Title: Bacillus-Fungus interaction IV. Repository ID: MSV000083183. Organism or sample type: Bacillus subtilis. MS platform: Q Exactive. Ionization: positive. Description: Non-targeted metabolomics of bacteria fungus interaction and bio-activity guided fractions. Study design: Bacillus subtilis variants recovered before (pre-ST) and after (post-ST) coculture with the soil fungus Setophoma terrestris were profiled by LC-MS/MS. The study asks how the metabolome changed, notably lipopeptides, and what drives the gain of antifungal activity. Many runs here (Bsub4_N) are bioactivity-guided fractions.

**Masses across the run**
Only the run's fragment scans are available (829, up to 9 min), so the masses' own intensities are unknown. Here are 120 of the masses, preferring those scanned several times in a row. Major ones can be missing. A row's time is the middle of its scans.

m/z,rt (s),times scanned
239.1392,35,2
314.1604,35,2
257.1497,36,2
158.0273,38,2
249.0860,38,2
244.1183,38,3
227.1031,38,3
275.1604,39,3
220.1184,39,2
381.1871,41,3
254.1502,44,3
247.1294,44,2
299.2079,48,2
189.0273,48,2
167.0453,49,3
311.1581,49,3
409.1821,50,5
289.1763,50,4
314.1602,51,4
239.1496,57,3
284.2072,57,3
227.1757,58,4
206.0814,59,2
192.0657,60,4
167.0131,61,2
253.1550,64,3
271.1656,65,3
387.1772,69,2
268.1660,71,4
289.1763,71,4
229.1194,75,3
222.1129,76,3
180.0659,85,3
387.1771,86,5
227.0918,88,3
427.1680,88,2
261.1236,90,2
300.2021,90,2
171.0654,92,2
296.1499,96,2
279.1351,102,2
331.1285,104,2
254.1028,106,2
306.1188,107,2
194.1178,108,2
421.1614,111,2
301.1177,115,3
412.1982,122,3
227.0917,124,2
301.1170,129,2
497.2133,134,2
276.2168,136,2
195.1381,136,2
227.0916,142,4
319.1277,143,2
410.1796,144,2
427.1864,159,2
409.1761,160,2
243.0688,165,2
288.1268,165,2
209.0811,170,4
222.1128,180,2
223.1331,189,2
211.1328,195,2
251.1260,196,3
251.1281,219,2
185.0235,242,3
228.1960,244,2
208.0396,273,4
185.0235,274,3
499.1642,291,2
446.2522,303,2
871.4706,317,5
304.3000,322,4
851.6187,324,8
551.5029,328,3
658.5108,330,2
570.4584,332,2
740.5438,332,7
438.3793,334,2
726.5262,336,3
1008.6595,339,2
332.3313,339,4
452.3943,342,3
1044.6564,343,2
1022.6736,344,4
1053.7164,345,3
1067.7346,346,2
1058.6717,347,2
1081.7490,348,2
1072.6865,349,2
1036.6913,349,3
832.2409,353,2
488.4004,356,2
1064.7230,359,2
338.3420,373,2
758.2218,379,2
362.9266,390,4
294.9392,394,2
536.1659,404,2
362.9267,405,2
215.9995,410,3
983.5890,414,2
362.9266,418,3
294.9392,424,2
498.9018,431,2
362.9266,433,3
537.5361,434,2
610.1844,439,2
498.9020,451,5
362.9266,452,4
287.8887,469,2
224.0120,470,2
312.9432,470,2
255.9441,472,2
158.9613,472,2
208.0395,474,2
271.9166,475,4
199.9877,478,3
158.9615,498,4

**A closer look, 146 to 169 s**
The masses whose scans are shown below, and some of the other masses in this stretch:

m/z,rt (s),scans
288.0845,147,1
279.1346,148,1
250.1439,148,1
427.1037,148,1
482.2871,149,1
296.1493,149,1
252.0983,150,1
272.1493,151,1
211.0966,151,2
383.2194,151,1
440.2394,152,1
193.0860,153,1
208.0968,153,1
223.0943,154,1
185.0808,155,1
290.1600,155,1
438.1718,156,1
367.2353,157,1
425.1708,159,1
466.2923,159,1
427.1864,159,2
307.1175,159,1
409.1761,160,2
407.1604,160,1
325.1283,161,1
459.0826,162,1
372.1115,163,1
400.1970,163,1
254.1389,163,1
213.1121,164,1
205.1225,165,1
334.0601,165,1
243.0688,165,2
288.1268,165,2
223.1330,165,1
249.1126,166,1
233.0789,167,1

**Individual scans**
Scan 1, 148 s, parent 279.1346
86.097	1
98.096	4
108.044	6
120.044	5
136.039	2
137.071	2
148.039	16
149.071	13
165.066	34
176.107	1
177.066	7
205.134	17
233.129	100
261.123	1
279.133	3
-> Ion formula C14H19N2O4+; adduct and structure open.
Peak formulas, by exact mass: m/z 98.096 C6H12N+ (loss of C8H7NO4) | m/z 108.044 C6H6NO+ (loss of C8H13NO3) | m/z 120.044 C7H6NO+ (loss of C7H13NO3) | m/z 148.039 C8H6NO2+ (loss of C6H13NO2) | m/z 149.071 C8H9N2O+ (loss of C6H10O3) | m/z 165.066 C8H9N2O2+ (loss of C6H10O2) | m/z 177.066 C9H9N2O2+ (loss of C5H10O2) | m/z 205.134 C12H17N2O+ (loss of C2H2O3) | m/z 233.129 C13H17N2O2+ (loss of CH2O2) | m/z 279.133 C14H19N2O4+ precursor

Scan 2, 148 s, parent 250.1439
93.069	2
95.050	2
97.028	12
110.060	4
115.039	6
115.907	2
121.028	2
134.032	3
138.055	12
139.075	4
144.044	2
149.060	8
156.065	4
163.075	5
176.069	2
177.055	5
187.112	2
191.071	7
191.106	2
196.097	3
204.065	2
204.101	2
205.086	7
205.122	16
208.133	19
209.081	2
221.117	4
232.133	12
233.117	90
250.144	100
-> Ion formula C14H20NO3+; adduct and structure open.
Peak formulas, by exact mass: m/z 97.028 C5H5O2+ (loss of C9H15NO) | m/z 110.060 C6H8NO+ (loss of C8H12O2) | m/z 115.039 C5H7O3+ (loss of C9H13N) | m/z 138.055 C7H8NO2+ (loss of C7H12O) | m/z 139.075 C8H11O2+ (loss of C6H9NO) | m/z 149.060 C9H9O2+ (loss of C5H11NO) | m/z 156.065 C7H10NO3+ (loss of C7H10) | m/z 163.075 C10H11O2+ (loss of C4H9NO) | m/z 177.055 C10H9O3+ (loss of C4H11N) | m/z 191.071 C11H11O3+ (loss of C3H9N) | m/z 205.086 C12H13O3+ (loss of C2H7N) | m/z 205.122 C13H17O2+ (loss of CH3NO) | m/z 208.133 C12H18NO2+ (loss of C2H2O) | m/z 221.117 C13H17O3+ (loss of CH3N) | m/z 232.133 C14H18NO2+ (loss of H2O) | m/z 233.117 C14H17O3+ (loss of NH3) | m/z 250.144 C14H20NO3+ precursor

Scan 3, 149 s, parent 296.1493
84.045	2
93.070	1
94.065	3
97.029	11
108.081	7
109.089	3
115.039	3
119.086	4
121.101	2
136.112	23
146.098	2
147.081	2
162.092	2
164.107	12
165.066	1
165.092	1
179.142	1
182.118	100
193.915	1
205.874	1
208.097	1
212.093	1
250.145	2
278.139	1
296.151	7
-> Ion formula C15H22NO5+; adduct and structure open.
Peak formulas, by exact mass: m/z 97.029 C5H5O2+ (loss of C10H17NO3) | m/z 108.081 C7H10N+ (loss of C8H12O5) | m/z 119.086 C9H11+ (loss of C6H11NO5) | m/z 136.112 C9H14N+ (loss of C6H8O5) | m/z 164.107 C10H14NO+ (loss of C5H8O4) | m/z 182.118 C10H16NO2+ (loss of C5H6O3) | m/z 296.151 C15H22NO5+ precursor

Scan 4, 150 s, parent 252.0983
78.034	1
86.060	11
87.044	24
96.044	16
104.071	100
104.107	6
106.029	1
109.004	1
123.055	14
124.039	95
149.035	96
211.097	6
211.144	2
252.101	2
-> Likely formula C11H13N3O4 ([M+H]+, ion C11H14N3O4+).
Peak formulas, by exact mass: m/z 86.060 C4H8NO+ (loss of C7H6N2O3) | m/z 87.044 C4H7O2+ (loss of C7H7N3O2) | m/z 96.044 C5H6NO+ (loss of C6H8N2O3) | m/z 104.071 C4H10NO2+ (loss of C7H4N2O2) | m/z 123.055 C6H7N2O+ (loss of C5H7NO3) | m/z 124.039 C6H6NO2+ (loss of C5H8N2O2) | m/z 149.035 C7H5N2O2+ (loss of C4H9NO2) | m/z 252.101 C11H14N3O4+ precursor

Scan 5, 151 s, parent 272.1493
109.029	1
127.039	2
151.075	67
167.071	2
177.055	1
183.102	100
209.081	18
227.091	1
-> Ion formula C13H22NO5+; adduct and structure open.
Peak formulas, by exact mass: m/z 151.075 C9H11O2+ (loss of C4H11NO3) | m/z 183.102 C10H15O3+ (loss of C3H7NO2) | m/z 209.081 C11H13O4+

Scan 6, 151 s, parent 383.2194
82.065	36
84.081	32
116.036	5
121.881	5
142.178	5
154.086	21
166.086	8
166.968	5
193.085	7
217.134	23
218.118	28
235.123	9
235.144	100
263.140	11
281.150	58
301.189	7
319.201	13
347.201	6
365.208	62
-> Formula candidates: C19H31N2O6+ 0.62. If right, neutral C19H30N2O6, [M+H]+. If C19H31N2O6+: peaks explained: 365.208 C19H29N2O5+, 319.201 C18H27N2O3+, 281.150 C14H21N2O4+, 263.140 C14H19N2O3+, 235.144 C13H19N2O2+, 235.123 C16H15N2+, 218.118 C13H16NO2+, 217.134 C13H17N2O+, 166.086 C9H12NO2+, 154.086 C8H12NO2+, 84.081 C5H10N+, 82.065 C5H8N+.

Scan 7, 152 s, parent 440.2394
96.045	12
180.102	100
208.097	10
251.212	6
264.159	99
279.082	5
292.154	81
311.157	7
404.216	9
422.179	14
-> Ion formula probably C21H34N3O7+. This ion alone may not settle the call.
Peak formulas, by exact mass: m/z 96.045 C5H6NO+ | m/z 180.102 C10H14NO2+ | m/z 208.097 C11H14NO3+ | m/z 251.212 C15H27N2O+ (loss of C6H7NO6) | m/z 264.159 C15H22NO3+ (loss of C6H12N2O4) | m/z 292.154 C16H22NO4+ (loss of C5H12N2O3)

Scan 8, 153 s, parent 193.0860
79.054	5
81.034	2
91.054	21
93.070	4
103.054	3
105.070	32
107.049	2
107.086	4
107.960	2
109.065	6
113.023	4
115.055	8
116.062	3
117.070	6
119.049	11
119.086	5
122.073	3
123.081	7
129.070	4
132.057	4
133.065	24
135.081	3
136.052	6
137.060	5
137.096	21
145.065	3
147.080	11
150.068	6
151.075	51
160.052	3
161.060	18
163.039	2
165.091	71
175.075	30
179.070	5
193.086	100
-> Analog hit: 7,8-dihydroxy-3,5,7-trimethyl-8H-isochromen-6-one | CC1=CC2=C(C)C(=O)C(C)(O)C(O)C2=CO1 | [M+H-H2O]+ | delta -12.0000 | -C. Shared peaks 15, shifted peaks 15. That gives C11H13O3+. The link is tentative.
Peak formulas, by exact mass: m/z 79.054 C6H7+ (loss of C5H6O3) | m/z 91.054 C7H7+ (loss of C4H6O3) | m/z 93.070 C7H9+ (loss of C4H4O3) | m/z 103.054 C8H7+ (loss of C3H6O3) | m/z 105.070 C8H9+ (loss of C3H4O3) | m/z 107.049 C7H7O+ (loss of C4H6O2) | m/z 107.086 C8H11+ (loss of C3H2O3) | m/z 109.065 C7H9O+ (loss of C4H4O2) | m/z 115.055 C9H7+ (loss of C2H6O3) | m/z 117.070 C9H9+ (loss of C2H4O3) | m/z 119.049 C8H7O+ (loss of C3H6O2) | m/z 119.086 C9H11+ (loss of C2H2O3) | m/z 123.081 C8H11O+ (loss of C3H2O2) | m/z 129.070 C10H9+ (loss of CH2O2 + H2O) | m/z 133.065 C9H9O+ (loss of C2H4O2) | m/z 135.081 C9H11O+ (loss of C2H2O2) | m/z 137.096 C9H13O+ (loss of C2O2) | m/z 145.065 C10H9O+ (loss of CH4O2) | m/z 147.080 C10H11O+ (loss of CH2O2) | m/z 151.075 C9H11O2+ (loss of C2H2O) | m/z 161.060 C10H9O2+ (loss of CH4O) | m/z 165.091 C10H13O2+ (loss of CO) | m/z 175.075 C11H11O2+ (loss of H2O) | m/z 193.086 C11H13O3+ precursor

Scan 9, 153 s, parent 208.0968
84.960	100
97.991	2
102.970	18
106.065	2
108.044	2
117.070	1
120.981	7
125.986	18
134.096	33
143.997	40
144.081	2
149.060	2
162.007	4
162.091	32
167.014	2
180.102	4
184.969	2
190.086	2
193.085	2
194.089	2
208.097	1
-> Reads as calcium adduct ion (CaC5H18N3O3+).

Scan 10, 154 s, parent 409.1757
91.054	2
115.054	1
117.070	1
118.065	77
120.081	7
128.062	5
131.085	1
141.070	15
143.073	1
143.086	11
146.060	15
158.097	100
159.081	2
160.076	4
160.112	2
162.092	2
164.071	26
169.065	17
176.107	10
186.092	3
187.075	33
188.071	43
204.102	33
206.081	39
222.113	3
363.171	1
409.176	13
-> Ion formula C23H25N2O5+; adduct and structure open. Class: Carboxylic acids and derivatives.
Peak formulas, by exact mass: m/z 118.065 C8H8N+ | m/z 120.081 C8H10N+ | m/z 141.070 C11H9+ | m/z 143.086 C11H11+ | m/z 146.060 C9H8NO+ | m/z 158.097 C11H12N+ | m/z 164.071 C9H10NO2+ | m/z 169.065 C12H9O+ | m/z 176.107 C11H14NO+ | m/z 187.075 C12H11O2+ | m/z 188.071 C11H10NO2+ | m/z 204.102 C12H14NO2+ | m/z 206.081 C11H12NO3+ | m/z 409.176 C23H25N2O5+ precursor

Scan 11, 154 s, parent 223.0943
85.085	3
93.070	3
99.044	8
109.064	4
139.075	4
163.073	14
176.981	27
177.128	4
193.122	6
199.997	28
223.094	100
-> Ion formula probably C10H16NaO4+. This ion alone may not settle the call.

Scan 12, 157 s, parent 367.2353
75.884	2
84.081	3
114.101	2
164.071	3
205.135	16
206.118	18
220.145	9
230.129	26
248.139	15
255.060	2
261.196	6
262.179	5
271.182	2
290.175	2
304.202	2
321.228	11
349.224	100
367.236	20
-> Ion formula probably C18H31N4O4+.
Peak formulas, by exact mass: m/z 205.135 C12H17N2O+ (loss of C6H14N2O3) | m/z 206.118 C12H16NO2+ (loss of C6H15N3O2) | m/z 220.145 C12H18N3O+ (loss of C6H13NO3) | m/z 248.139 C13H18N3O2+ (loss of C5H13NO2) | m/z 261.196 C16H25N2O+ (loss of C2H6N2O3) | m/z 321.228 C17H29N4O2+ (loss of CH2O2) | m/z 349.224 C18H29N4O3+ (loss of H2O) | m/z 367.236 C18H31N4O4+ precursor

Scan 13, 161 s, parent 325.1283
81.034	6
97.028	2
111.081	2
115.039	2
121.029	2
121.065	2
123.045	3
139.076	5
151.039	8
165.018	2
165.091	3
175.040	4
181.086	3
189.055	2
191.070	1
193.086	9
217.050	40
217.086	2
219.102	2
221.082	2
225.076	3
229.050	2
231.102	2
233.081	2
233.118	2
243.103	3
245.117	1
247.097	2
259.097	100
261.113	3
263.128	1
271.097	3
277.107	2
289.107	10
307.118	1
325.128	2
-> Ion formula C16H21O7+; adduct and structure open.
Peak formulas, by exact mass: m/z 81.034 C5H5O+ | m/z 139.076 C8H11O2+ (loss of C8H10O5) | m/z 151.039 C8H7O3+ (loss of C8H14O4) | m/z 193.086 C11H13O3+ (loss of C5H8O4) | m/z 259.097 C15H15O4+ | m/z 289.107 C16H17O5+ (loss of 2 H2O) | m/z 325.128 C16H21O7+ precursor

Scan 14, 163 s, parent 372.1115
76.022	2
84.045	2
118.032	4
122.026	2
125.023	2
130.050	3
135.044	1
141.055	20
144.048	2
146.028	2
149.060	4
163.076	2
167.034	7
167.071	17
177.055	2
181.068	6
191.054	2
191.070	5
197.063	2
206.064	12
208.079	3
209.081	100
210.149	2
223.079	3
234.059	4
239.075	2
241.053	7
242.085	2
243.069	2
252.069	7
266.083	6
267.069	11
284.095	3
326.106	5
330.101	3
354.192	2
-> Likely formula C16H21NO7S ([M+H]+, ion C16H22NO7S+).
Peak formulas, by exact mass: m/z 141.055 C7H9O3+ | m/z 167.034 C8H7O4+ | m/z 167.071 C9H11O3+ | m/z 181.068 C10H13OS+ (loss of C6H9NO6) | m/z 191.070 C11H11O3+ (loss of C5H11NO4S) | m/z 206.064 C11H12NOS+ (loss of C5H10O6) | m/z 209.081 C11H13O4+ (loss of C5H9NO3S) | m/z 234.059 C12H12NO2S+ (loss of C4H10O5) | m/z 241.053 C11H13O4S+ (loss of C5H9NO3) | m/z 252.069 C12H14NO3S+ (loss of C4H8O4) | m/z 267.069 C13H15O4S+ (loss of C3H7NO3) | m/z 326.106 C15H20NO5S+ (loss of CH2O2)

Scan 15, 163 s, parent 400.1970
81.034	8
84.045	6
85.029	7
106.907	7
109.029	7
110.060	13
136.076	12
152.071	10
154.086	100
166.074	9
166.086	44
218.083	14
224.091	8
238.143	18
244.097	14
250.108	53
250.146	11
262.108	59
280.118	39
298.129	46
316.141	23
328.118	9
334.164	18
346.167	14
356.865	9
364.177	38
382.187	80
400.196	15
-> Likely formula C19H29NO8 ([M+H]+, ion C19H30NO8+).
Peak formulas, by exact mass: m/z 81.034 C5H5O+ | m/z 84.045 C4H6NO+ | m/z 85.029 C4H5O2+ | m/z 109.029 C6H5O2+ | m/z 110.060 C6H8NO+ | m/z 136.076 C8H10NO+ | m/z 152.071 C8H10NO2+ | m/z 154.086 C8H12NO2+ | m/z 166.086 C9H12NO2+ | m/z 224.091 C11H14NO4+ (loss of C8H16O4) | m/z 238.143 C13H20NO3+ (loss of C6H10O5) | m/z 250.108 C13H16NO4+ (loss of C6H14O4) | m/z 280.118 C14H18NO5+ (loss of C5H12O3) | m/z 298.129 C14H20NO6+ (loss of C5H10O2) | m/z 334.164 C18H24NO5+ | m/z 364.177 C19H26NO6+ (loss of 2 H2O) | m/z 382.187 C19H28NO7+ (loss of H2O) | m/z 400.196 C19H30NO8+ precursor

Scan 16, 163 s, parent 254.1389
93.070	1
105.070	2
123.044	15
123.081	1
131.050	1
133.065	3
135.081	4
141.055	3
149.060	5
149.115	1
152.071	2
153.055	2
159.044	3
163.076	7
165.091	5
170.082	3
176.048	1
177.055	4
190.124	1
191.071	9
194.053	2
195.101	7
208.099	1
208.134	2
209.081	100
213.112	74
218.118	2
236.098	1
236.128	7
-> Ion formula C13H20NO4+; adduct and structure open.
Peak formulas, by exact mass: m/z 123.044 C7H7O2+ (loss of C6H13NO2) | m/z 149.060 C9H9O2+ (loss of C4H11NO2) | m/z 163.076 C10H11O2+ (loss of C3H9NO2) | m/z 165.091 C10H13O2+ (loss of C3H7NO2) | m/z 191.071 C11H11O3+ | m/z 195.101 C11H15O3+ (loss of C2H5NO) | m/z 209.081 C11H13O4+ (loss of C2H7N) | m/z 213.112 C11H17O4+ (loss of C2H3N) | m/z 236.128 C13H18NO3+ (loss of H2O)

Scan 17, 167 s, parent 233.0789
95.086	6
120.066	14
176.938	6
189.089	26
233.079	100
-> Likely formula C11H14O4 ([M+Na]+, ion C11H14NaO4+).
Peak formulas, by exact mass: m/z 95.086 C7H11+ (loss of C4H3NaO4) | m/z 189.089 C10H14NaO2+ (loss of CO2) | m/z 233.079 C11H14NaO4+ precursor

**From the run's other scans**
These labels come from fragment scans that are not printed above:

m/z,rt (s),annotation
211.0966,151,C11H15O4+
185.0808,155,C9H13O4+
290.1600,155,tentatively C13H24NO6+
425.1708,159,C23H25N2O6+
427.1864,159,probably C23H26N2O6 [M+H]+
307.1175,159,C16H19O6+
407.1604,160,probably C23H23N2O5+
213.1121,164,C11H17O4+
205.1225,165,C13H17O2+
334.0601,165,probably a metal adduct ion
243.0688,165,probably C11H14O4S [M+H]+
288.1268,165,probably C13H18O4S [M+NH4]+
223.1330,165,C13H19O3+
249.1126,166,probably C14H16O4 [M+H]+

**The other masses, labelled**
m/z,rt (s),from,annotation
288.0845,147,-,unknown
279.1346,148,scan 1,C14H19N2O4+
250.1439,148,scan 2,C14H20NO3+
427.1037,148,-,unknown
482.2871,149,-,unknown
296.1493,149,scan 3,C15H22NO5+
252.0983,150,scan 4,probably C11H13N3O4 [M+H]+
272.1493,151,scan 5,C13H22NO5+
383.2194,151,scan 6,unknown
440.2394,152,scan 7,tentatively C21H34N3O7+
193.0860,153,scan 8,C11H13O3+
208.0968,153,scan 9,probably a calcium adduct ion
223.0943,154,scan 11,tentatively C10H16NaO4+
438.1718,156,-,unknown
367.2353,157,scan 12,tentatively C18H31N4O4+
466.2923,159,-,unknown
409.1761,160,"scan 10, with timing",probably [M+H-H2O]+ of the molecule that gives 427.1864 (C23H26N2O6)
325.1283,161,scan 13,C16H21O7+
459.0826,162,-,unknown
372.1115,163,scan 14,probably C16H21NO7S [M+H]+
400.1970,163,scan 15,probably C19H29NO8 [M+H]+
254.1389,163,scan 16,C13H20NO4+
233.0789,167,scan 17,probably C11H14O4 [M+Na]+

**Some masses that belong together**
- At 159 s, 2 masses probably come from one molecule, C23H26N2O6: 427.1864 [M+H]+ and 409.1761 [M+H-H2O]+.